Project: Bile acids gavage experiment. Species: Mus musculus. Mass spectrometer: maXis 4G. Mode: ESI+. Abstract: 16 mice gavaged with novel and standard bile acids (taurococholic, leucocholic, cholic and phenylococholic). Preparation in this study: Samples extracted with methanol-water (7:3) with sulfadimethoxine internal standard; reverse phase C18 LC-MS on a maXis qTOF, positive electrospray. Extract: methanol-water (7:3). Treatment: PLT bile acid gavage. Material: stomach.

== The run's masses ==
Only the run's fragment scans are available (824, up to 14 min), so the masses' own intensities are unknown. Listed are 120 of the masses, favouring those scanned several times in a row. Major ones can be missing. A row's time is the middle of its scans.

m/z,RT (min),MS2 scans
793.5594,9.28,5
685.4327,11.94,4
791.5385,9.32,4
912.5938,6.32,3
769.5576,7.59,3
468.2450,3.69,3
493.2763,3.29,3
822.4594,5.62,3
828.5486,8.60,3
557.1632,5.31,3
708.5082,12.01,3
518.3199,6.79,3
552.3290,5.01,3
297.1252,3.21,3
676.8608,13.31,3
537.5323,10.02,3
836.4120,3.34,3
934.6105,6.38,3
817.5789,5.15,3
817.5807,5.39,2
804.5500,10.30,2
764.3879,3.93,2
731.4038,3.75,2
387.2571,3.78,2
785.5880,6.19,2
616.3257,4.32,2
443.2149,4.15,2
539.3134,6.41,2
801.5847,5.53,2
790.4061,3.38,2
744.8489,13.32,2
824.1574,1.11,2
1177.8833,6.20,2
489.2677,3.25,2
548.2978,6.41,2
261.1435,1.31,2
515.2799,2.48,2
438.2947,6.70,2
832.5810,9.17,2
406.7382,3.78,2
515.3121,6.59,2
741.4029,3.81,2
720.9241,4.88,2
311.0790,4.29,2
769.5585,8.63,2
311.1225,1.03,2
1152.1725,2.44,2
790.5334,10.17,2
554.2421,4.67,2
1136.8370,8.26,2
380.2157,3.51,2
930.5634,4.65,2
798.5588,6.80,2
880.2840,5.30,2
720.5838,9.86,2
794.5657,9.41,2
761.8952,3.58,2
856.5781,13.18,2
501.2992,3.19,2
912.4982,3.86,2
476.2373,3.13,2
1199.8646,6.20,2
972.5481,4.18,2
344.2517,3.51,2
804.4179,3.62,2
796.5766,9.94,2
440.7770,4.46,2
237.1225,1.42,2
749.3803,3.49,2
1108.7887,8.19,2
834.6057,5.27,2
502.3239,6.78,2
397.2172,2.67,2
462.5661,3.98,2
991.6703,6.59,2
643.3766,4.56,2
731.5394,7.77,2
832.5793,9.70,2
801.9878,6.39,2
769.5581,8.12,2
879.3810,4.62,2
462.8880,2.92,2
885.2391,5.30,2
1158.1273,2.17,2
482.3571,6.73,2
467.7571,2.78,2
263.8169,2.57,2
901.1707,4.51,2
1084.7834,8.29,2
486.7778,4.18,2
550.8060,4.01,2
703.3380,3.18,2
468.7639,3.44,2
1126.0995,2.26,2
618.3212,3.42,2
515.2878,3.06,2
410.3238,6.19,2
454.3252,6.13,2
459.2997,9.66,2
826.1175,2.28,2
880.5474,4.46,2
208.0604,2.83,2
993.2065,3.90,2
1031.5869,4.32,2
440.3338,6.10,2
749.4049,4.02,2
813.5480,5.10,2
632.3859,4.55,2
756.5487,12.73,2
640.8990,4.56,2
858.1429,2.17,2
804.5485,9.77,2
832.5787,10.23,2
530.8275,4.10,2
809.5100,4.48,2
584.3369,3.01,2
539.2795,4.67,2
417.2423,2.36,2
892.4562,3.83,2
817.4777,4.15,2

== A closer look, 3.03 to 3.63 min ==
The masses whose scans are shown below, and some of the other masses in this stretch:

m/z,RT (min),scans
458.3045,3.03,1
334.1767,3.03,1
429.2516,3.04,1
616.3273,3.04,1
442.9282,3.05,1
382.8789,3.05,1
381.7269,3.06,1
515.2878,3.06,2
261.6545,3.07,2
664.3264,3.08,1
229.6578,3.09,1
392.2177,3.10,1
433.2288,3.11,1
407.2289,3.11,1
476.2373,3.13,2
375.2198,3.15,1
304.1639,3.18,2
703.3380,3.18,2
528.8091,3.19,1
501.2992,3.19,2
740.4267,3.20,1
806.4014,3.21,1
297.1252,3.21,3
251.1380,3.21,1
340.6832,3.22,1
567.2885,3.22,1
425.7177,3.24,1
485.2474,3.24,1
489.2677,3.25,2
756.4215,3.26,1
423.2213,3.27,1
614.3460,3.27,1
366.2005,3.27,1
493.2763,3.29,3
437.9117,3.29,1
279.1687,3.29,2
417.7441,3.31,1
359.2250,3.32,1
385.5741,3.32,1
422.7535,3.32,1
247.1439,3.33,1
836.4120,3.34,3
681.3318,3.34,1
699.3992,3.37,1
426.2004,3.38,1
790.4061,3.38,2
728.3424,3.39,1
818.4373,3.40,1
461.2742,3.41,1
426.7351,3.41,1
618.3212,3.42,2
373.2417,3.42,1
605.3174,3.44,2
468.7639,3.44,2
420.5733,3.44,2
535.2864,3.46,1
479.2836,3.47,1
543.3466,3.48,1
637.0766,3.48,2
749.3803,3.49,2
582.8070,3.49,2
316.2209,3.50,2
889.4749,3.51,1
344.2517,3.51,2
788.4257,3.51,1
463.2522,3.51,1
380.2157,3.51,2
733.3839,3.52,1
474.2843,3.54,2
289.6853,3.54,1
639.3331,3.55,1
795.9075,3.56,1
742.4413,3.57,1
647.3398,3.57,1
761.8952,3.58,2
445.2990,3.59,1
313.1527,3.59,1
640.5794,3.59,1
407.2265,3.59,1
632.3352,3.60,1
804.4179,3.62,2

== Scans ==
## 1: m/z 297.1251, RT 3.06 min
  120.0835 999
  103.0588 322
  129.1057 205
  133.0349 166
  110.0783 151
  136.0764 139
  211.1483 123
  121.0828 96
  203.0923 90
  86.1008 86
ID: Ion C14H21N2O3S+, likely [M+H]+ of C14H20N2O3S; structure open. Confidence 0.77.
Peak formulas, by exact mass:
  120.0835 C5H14NS+ (loss of C9H7NO3)
  136.0764 C8H10NO+ (loss of C6H11NO2S)

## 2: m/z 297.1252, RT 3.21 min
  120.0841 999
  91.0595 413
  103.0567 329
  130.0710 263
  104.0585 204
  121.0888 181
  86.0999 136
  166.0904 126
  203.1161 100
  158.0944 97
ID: Ion C14H21N2O3S+, likely [M+H]+ of C14H20N2O3S; structure open.

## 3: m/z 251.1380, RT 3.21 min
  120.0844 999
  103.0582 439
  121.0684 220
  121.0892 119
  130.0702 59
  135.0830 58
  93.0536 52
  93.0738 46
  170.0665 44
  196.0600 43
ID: Ion formula probably C13H19N2O3+. This scan alone may not settle the call. Much of the strong signal is not assigned to this ion.

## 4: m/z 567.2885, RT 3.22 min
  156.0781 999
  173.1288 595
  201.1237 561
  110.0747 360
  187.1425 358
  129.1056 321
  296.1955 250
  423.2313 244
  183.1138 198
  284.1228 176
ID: No confident match or formula.

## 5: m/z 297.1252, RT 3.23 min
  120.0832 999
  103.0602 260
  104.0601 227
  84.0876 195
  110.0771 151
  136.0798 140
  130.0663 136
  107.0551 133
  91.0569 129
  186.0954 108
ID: Composition C14H21N2O3S+; not identified further. This scan alone may not settle the call.

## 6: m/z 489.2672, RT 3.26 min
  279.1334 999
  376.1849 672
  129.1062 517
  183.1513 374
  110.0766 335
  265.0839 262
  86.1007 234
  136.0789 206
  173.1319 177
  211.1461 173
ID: Ion formula probably C25H37N4O6+.

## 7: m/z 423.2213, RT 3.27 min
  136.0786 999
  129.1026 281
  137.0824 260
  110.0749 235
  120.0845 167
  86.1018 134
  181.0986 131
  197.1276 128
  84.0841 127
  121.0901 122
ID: Ion formula probably C20H31N4O6+. Much of the strong signal is not assigned to this ion.

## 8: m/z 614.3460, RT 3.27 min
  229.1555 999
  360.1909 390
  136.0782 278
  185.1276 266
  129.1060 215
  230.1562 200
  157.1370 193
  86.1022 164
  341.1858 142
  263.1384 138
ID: Unassigned.

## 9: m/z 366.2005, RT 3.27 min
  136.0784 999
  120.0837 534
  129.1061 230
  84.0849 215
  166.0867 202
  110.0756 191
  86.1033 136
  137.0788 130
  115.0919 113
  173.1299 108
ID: Ion formula probably C18H28N3O5+. Much of the strong signal is not assigned to this ion.

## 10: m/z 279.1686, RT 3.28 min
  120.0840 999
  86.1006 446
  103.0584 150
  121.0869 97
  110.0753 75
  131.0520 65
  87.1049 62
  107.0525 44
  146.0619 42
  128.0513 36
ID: Composition C15H23N2O3+; not identified further. Much of the strong signal is not assigned to this ion.

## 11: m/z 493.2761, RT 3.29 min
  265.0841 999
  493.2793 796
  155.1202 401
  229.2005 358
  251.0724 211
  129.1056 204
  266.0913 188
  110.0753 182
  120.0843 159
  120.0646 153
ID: Composition C28H37N4O4+; not identified further. This scan alone may not settle the call.

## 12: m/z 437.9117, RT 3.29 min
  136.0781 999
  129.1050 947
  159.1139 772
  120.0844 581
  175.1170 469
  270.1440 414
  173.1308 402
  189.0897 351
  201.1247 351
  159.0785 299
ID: Not annotated.

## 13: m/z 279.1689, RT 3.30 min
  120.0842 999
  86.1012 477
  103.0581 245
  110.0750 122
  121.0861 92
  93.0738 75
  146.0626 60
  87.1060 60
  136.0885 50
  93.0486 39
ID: Composition C15H23N2O3+; not identified further. Much of the strong signal is not assigned to this ion.

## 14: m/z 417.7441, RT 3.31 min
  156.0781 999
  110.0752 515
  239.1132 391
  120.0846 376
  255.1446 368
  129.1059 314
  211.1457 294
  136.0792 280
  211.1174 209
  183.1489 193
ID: No annotation.

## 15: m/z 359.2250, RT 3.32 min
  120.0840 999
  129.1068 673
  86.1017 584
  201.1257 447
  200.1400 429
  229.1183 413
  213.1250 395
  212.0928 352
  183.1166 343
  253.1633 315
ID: Unknown.

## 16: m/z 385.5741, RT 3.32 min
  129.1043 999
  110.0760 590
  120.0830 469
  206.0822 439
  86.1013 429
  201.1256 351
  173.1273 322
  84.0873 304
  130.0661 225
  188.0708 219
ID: Low-mass fragments fit 130.0661 C9H8N+. Possible markers: 130.0661 (indole methylene).

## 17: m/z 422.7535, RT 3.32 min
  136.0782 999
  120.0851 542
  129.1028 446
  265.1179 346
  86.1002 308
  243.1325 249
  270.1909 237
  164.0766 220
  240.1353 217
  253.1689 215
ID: Low-mass fragments fit 129.1028 C6H13N2O+.

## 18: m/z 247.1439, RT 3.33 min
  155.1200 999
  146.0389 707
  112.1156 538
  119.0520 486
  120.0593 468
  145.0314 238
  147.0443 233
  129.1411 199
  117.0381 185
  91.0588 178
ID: Ion formula probably C14H19N2O2+. This scan alone may not settle the call. Much of the strong signal is not assigned to this ion.

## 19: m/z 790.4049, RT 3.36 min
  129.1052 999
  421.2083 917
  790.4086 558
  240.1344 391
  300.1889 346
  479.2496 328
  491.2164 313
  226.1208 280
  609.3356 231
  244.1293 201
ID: Unknown.

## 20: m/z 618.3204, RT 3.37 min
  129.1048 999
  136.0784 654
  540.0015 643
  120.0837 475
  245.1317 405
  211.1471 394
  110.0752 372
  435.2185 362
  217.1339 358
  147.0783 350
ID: Ion C29H44N7O8+, likely [M+H]+ of C29H43N7O8; structure open. Confidence 0.92. Likely class: Polypeptides. This scan alone may not settle the call.
Peak formulas, by exact mass:
  217.1339 C13H17N2O+
  245.1317 C19H17+
Possible structures for C29H43N7O8 [M+H]+ (probability):
  CCC(C)C(N)C(=O)N1CCCC1C(=O)NC(Cc1ccccc1)C(=O)NC(CC(N)=O)C(=O)NC(CCC(N)=O)C(=O)O (in silico) (0.10)
  none of these (0.90)

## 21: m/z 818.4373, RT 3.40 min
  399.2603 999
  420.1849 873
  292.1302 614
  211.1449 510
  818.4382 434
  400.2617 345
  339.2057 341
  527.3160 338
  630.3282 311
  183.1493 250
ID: Ion C38H60N9O11+, likely [M+H]+ of C38H59N9O11; structure open. Confidence 0.94.
Peak formulas, by exact mass:
  183.1493 C10H19N2O+
  211.1449 C11H19N2O2+
  818.4382 C38H60N9O11+ (precursor)

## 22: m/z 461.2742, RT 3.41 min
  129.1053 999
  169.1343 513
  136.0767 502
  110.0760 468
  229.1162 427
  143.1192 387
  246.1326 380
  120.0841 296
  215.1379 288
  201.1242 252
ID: Low-mass fragments fit 169.1343 C9H17N2O+, 136.0767 C8H10NO+. Possible markers: 136.0767 (tyrosine immonium).

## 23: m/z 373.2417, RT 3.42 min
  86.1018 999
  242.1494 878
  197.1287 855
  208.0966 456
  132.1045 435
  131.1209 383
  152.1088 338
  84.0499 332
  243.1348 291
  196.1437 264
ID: Composition C17H33N4O5+; not identified further. This scan alone may not settle the call. Much of the strong signal is not assigned to this ion.

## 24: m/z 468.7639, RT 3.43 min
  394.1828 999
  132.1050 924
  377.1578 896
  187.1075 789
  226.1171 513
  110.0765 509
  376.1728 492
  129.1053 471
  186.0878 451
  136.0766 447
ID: Low-mass fragments fit 136.0766 C8H10NO+. Possible markers: 136.0766 (tyrosine immonium).

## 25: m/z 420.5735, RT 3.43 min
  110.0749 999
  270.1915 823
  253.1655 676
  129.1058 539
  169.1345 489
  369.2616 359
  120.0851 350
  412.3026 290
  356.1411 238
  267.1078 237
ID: Low-mass fragments fit 169.1345 C9H17N2O+.

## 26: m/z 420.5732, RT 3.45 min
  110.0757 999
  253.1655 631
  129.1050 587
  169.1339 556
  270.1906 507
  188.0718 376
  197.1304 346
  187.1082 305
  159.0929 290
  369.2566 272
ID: Low-mass fragments fit 169.1339 C9H17N2O+.

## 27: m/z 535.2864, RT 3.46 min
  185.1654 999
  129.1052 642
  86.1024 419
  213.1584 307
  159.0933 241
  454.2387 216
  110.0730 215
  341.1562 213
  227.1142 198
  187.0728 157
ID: Ion C25H39N6O7+, likely [M+H]+ of C25H38N6O7; structure open. This scan alone may not settle the call. Confidence 0.72.
Peak formulas, by exact mass:
  185.1654 C10H21N2O+
  187.0728 C8H7N6+
  227.1142 C9H15N4O3+
  341.1562 C13H21N6O5+ (loss of C12H18O2)

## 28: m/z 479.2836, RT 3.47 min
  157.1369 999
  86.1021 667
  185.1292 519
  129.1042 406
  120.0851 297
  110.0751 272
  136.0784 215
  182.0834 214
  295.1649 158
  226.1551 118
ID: Ion formula probably C24H39N4O6+. Much of the strong signal is not assigned to this ion.

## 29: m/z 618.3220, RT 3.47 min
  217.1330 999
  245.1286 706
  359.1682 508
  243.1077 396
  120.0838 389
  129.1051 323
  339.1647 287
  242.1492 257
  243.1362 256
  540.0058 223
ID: Ion C29H44N7O8+, likely [M+H]+ of C29H43N7O8; structure open. This scan alone may not settle the call. Confidence 0.79.
Peak formulas, by exact mass:
  217.1330 C13H17N2O+
  243.1077 C8H19O8+
  243.1362 C12H15N6+
  245.1286 C14H17N2O2+
  359.1682 C13H23N6O6+

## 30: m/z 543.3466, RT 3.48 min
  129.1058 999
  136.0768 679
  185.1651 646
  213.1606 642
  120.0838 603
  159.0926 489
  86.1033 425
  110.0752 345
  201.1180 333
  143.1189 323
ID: Low-mass fragments fit 143.1189 C7H15N2O+.

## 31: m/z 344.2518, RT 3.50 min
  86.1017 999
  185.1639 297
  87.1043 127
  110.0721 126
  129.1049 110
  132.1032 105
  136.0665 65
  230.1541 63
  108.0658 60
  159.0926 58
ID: Ion formula probably C17H34N3O4+. This scan alone may not settle the call. Much of the strong signal is not assigned to this ion.

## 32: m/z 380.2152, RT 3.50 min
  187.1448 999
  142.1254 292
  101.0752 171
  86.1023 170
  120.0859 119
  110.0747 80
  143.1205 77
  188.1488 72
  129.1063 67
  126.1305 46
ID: Ion C19H30N3O5+, likely [M+H]+ of C19H29N3O5; structure open. Confidence 0.88. Likely class: Polypeptides.
Peak formulas, by exact mass:
  187.1448 C9H19N2O2+ (loss of C10H11NO3)
Possible structures for C19H29N3O5 [M+H]+ (probability):
  Thr-Leu-Phe, CC(C)CC(NC(=O)C(N)C(C)O)C(=O)NC(Cc1ccccc1)C(=O)O (0.12)
  Thr-Ile-Phe, CCC(C)C(NC(=O)C(N)C(C)O)C(=O)NC(Cc1ccccc1)C(=O)O (0.11)
  none of these (0.77)

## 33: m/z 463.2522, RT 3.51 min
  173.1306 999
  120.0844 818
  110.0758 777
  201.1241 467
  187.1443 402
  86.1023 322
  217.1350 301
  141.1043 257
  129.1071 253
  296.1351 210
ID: Ion formula probably C23H35N4O6+. Much of the strong signal is not assigned to this ion.

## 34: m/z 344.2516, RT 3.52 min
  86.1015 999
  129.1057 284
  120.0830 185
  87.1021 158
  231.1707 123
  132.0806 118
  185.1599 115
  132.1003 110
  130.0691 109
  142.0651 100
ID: Ion formula probably C17H34N3O4+. This scan alone may not settle the call. Much of the strong signal is not assigned to this ion.

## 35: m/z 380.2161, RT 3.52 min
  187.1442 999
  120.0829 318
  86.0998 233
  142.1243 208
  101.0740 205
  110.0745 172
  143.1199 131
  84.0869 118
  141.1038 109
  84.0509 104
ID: Composition C19H30N3O5+; not identified further. This scan alone may not settle the call. Much of the strong signal is not assigned to this ion.

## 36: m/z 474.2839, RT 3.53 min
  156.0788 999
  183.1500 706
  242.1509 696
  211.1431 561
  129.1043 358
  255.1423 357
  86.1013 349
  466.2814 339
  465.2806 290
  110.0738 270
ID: Unknown.

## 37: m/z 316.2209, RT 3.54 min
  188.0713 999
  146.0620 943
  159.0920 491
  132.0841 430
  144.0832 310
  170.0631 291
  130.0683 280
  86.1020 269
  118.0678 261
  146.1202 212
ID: Ion formula probably C15H30N3O4+. This scan alone may not settle the call. Much of the strong signal is not assigned to this ion.

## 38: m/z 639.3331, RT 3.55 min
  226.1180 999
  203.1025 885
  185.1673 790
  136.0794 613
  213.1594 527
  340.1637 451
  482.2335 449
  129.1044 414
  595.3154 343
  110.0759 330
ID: No annotation.

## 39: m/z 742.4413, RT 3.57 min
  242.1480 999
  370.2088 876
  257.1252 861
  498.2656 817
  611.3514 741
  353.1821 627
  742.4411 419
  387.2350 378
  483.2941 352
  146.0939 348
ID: Ion C33H60N9O10+, likely [M+H]+ of C33H59N9O10; structure open. Confidence 0.83.
Peak formulas, by exact mass:
  611.3514 C27H47N8O8+ (loss of C6H13NO2)
  742.4411 C33H60N9O10+ (precursor)

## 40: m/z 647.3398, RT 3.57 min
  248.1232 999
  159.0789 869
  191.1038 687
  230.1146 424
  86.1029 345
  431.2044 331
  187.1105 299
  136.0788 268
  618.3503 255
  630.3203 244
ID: Mass differences fit NH3 to 630.3203.

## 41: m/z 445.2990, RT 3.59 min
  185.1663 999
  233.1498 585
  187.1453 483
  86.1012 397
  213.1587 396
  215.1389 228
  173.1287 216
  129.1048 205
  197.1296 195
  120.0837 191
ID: Ion C21H41N4O6+, likely [M+H]+ of C21H40N4O6; structure open.

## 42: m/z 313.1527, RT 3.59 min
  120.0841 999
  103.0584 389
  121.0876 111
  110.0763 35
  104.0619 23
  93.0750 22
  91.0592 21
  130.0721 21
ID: Composition C18H21N2O3+; not identified further. This scan alone may not settle the call. Much of the strong signal is not assigned to this ion.

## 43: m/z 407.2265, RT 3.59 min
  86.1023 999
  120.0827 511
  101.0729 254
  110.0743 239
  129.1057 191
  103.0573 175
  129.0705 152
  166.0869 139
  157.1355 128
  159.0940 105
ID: Ion formula probably C20H31N4O5+. Much of the strong signal is not assigned to this ion.

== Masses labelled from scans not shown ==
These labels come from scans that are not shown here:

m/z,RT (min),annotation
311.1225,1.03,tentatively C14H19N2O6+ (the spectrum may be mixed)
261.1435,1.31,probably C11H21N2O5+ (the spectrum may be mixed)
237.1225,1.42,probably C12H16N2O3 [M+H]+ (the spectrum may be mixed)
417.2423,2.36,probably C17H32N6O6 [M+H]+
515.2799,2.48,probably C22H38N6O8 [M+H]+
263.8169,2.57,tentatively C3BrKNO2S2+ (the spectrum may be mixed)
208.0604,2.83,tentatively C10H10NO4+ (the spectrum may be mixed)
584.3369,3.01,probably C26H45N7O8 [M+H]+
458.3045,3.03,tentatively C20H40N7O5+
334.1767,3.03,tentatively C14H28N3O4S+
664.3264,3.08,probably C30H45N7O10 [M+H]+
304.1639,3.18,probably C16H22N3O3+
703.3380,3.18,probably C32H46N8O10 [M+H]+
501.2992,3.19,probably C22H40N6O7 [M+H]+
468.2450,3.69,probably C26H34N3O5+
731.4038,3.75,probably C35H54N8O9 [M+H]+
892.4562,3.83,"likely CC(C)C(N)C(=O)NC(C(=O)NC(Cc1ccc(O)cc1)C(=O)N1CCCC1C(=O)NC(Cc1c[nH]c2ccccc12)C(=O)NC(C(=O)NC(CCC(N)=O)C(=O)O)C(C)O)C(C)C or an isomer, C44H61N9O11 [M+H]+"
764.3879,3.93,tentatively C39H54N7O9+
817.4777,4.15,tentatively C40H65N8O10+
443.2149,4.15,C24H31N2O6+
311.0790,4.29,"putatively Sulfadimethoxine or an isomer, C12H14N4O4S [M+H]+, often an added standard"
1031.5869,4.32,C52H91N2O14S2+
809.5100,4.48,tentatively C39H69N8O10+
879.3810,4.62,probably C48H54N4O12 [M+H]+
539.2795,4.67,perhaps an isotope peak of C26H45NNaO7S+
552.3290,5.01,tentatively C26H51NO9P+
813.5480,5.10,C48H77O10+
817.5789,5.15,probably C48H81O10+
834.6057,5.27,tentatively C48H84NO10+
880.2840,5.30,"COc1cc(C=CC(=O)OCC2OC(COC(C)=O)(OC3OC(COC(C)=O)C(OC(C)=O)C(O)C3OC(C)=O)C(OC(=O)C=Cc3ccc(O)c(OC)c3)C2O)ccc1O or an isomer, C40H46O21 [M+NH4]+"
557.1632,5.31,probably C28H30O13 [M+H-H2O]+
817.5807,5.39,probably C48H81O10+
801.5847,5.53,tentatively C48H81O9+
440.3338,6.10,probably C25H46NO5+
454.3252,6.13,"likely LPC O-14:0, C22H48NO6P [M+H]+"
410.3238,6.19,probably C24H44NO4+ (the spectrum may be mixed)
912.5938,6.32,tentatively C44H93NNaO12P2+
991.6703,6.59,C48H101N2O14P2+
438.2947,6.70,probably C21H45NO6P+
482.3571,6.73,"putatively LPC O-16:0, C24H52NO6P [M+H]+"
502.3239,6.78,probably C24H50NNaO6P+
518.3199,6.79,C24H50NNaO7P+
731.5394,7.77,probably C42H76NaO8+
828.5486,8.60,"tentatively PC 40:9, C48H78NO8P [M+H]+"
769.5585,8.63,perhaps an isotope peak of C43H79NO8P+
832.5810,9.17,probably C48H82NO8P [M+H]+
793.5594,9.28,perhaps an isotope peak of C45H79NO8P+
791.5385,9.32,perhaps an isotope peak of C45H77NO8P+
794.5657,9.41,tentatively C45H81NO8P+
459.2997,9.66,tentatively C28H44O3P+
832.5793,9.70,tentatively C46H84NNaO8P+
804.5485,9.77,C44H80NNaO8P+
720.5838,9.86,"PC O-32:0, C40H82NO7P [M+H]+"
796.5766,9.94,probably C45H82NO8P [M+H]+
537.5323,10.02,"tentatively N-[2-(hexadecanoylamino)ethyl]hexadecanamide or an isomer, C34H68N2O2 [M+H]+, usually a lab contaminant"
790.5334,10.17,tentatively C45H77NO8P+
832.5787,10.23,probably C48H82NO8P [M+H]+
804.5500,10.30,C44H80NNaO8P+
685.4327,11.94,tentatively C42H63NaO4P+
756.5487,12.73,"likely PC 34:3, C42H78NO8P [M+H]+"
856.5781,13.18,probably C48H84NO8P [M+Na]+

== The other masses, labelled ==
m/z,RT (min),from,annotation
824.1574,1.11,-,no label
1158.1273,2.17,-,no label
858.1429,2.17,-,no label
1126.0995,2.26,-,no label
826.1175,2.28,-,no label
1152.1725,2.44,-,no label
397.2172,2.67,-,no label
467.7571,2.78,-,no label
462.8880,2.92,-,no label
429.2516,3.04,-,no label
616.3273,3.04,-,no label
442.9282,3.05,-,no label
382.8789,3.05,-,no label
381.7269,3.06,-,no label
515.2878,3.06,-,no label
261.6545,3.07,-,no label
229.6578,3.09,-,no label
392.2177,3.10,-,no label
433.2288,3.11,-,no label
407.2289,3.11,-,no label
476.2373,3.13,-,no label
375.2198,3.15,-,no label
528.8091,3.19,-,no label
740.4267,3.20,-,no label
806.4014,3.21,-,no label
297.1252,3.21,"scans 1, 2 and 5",probably C14H20N2O3S [M+H]+
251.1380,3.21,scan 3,tentatively C13H19N2O3+ (the spectrum may be mixed)
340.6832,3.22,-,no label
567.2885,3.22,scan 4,no label
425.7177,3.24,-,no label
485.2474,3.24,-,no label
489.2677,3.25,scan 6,tentatively C25H37N4O6+
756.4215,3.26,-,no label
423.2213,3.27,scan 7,tentatively C20H31N4O6+ (the spectrum may be mixed)
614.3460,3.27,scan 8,no label
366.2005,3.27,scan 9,tentatively C18H28N3O5+ (the spectrum may be mixed)
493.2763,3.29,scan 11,probably C28H37N4O4+
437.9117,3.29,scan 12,no label
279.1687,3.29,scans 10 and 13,probably C15H23N2O3+ (the spectrum may be mixed)
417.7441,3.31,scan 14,no label
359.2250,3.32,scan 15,no label
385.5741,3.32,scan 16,no label
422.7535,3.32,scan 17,no label
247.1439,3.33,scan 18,tentatively C14H19N2O2+ (the spectrum may be mixed)
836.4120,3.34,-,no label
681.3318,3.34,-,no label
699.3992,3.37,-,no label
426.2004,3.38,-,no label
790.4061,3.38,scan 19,no label
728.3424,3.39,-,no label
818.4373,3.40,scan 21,probably C38H59N9O11 [M+H]+
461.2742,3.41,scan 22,no label
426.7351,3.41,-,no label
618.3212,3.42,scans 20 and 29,probably C29H43N7O8 [M+H]+
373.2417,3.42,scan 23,probably C17H33N4O5+ (the spectrum may be mixed)
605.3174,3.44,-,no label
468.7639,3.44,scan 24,no label
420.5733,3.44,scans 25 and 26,no label
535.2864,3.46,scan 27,probably C25H38N6O7 [M+H]+
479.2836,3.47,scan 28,tentatively C24H39N4O6+ (the spectrum may be mixed)
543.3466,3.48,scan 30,no label
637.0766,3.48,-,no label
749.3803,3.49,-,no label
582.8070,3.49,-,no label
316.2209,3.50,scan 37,tentatively C15H30N3O4+ (the spectrum may be mixed)
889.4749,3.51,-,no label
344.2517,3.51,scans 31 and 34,tentatively C17H34N3O4+ (the spectrum may be mixed)
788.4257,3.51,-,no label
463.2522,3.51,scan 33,tentatively C23H35N4O6+ (the spectrum may be mixed)
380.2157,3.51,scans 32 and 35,probably C19H29N3O5 [M+H]+
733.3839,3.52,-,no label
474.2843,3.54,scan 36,no label
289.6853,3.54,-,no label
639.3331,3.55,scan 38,no label
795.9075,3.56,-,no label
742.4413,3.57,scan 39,probably C33H59N9O10 [M+H]+
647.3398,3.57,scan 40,no label
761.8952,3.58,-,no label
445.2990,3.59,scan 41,probably C21H40N4O6 [M+H]+
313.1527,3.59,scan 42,probably C18H21N2O3+ (the spectrum may be mixed)
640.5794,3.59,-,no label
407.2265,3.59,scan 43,tentatively C20H31N4O5+ (the spectrum may be mixed)
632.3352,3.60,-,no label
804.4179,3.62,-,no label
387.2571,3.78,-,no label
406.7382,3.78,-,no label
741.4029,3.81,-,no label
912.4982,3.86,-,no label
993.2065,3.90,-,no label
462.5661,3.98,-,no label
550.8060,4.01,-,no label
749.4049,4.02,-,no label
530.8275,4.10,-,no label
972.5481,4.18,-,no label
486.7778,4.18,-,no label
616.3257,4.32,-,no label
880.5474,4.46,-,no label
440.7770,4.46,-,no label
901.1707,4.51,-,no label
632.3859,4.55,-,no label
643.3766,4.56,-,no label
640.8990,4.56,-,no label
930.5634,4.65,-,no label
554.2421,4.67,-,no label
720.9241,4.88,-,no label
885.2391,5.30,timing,probably [M+Na]+ of the molecule that gives 880.2840 (C40H46O21)
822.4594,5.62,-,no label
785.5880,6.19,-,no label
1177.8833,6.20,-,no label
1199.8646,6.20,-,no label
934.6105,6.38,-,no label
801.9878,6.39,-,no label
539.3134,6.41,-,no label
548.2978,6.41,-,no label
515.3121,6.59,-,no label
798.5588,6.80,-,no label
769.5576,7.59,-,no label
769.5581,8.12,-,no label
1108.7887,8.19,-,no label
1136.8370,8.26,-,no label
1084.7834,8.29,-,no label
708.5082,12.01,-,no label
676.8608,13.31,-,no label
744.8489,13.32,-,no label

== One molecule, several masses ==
- At 5.30 min, 2 masses probably come from one molecule, COc1cc(C=CC(=O)OCC2OC(COC(C)=O)(OC3OC(COC(C)=O)C(OC(C)=O)C(O)C3OC(C)=O)C(OC(=O)C=Cc3ccc(O)c(OC)c3)C2O)ccc1O or an isomer (C40H46O21): 880.2840 [M+NH4]+ and 885.2391 [M+Na]+.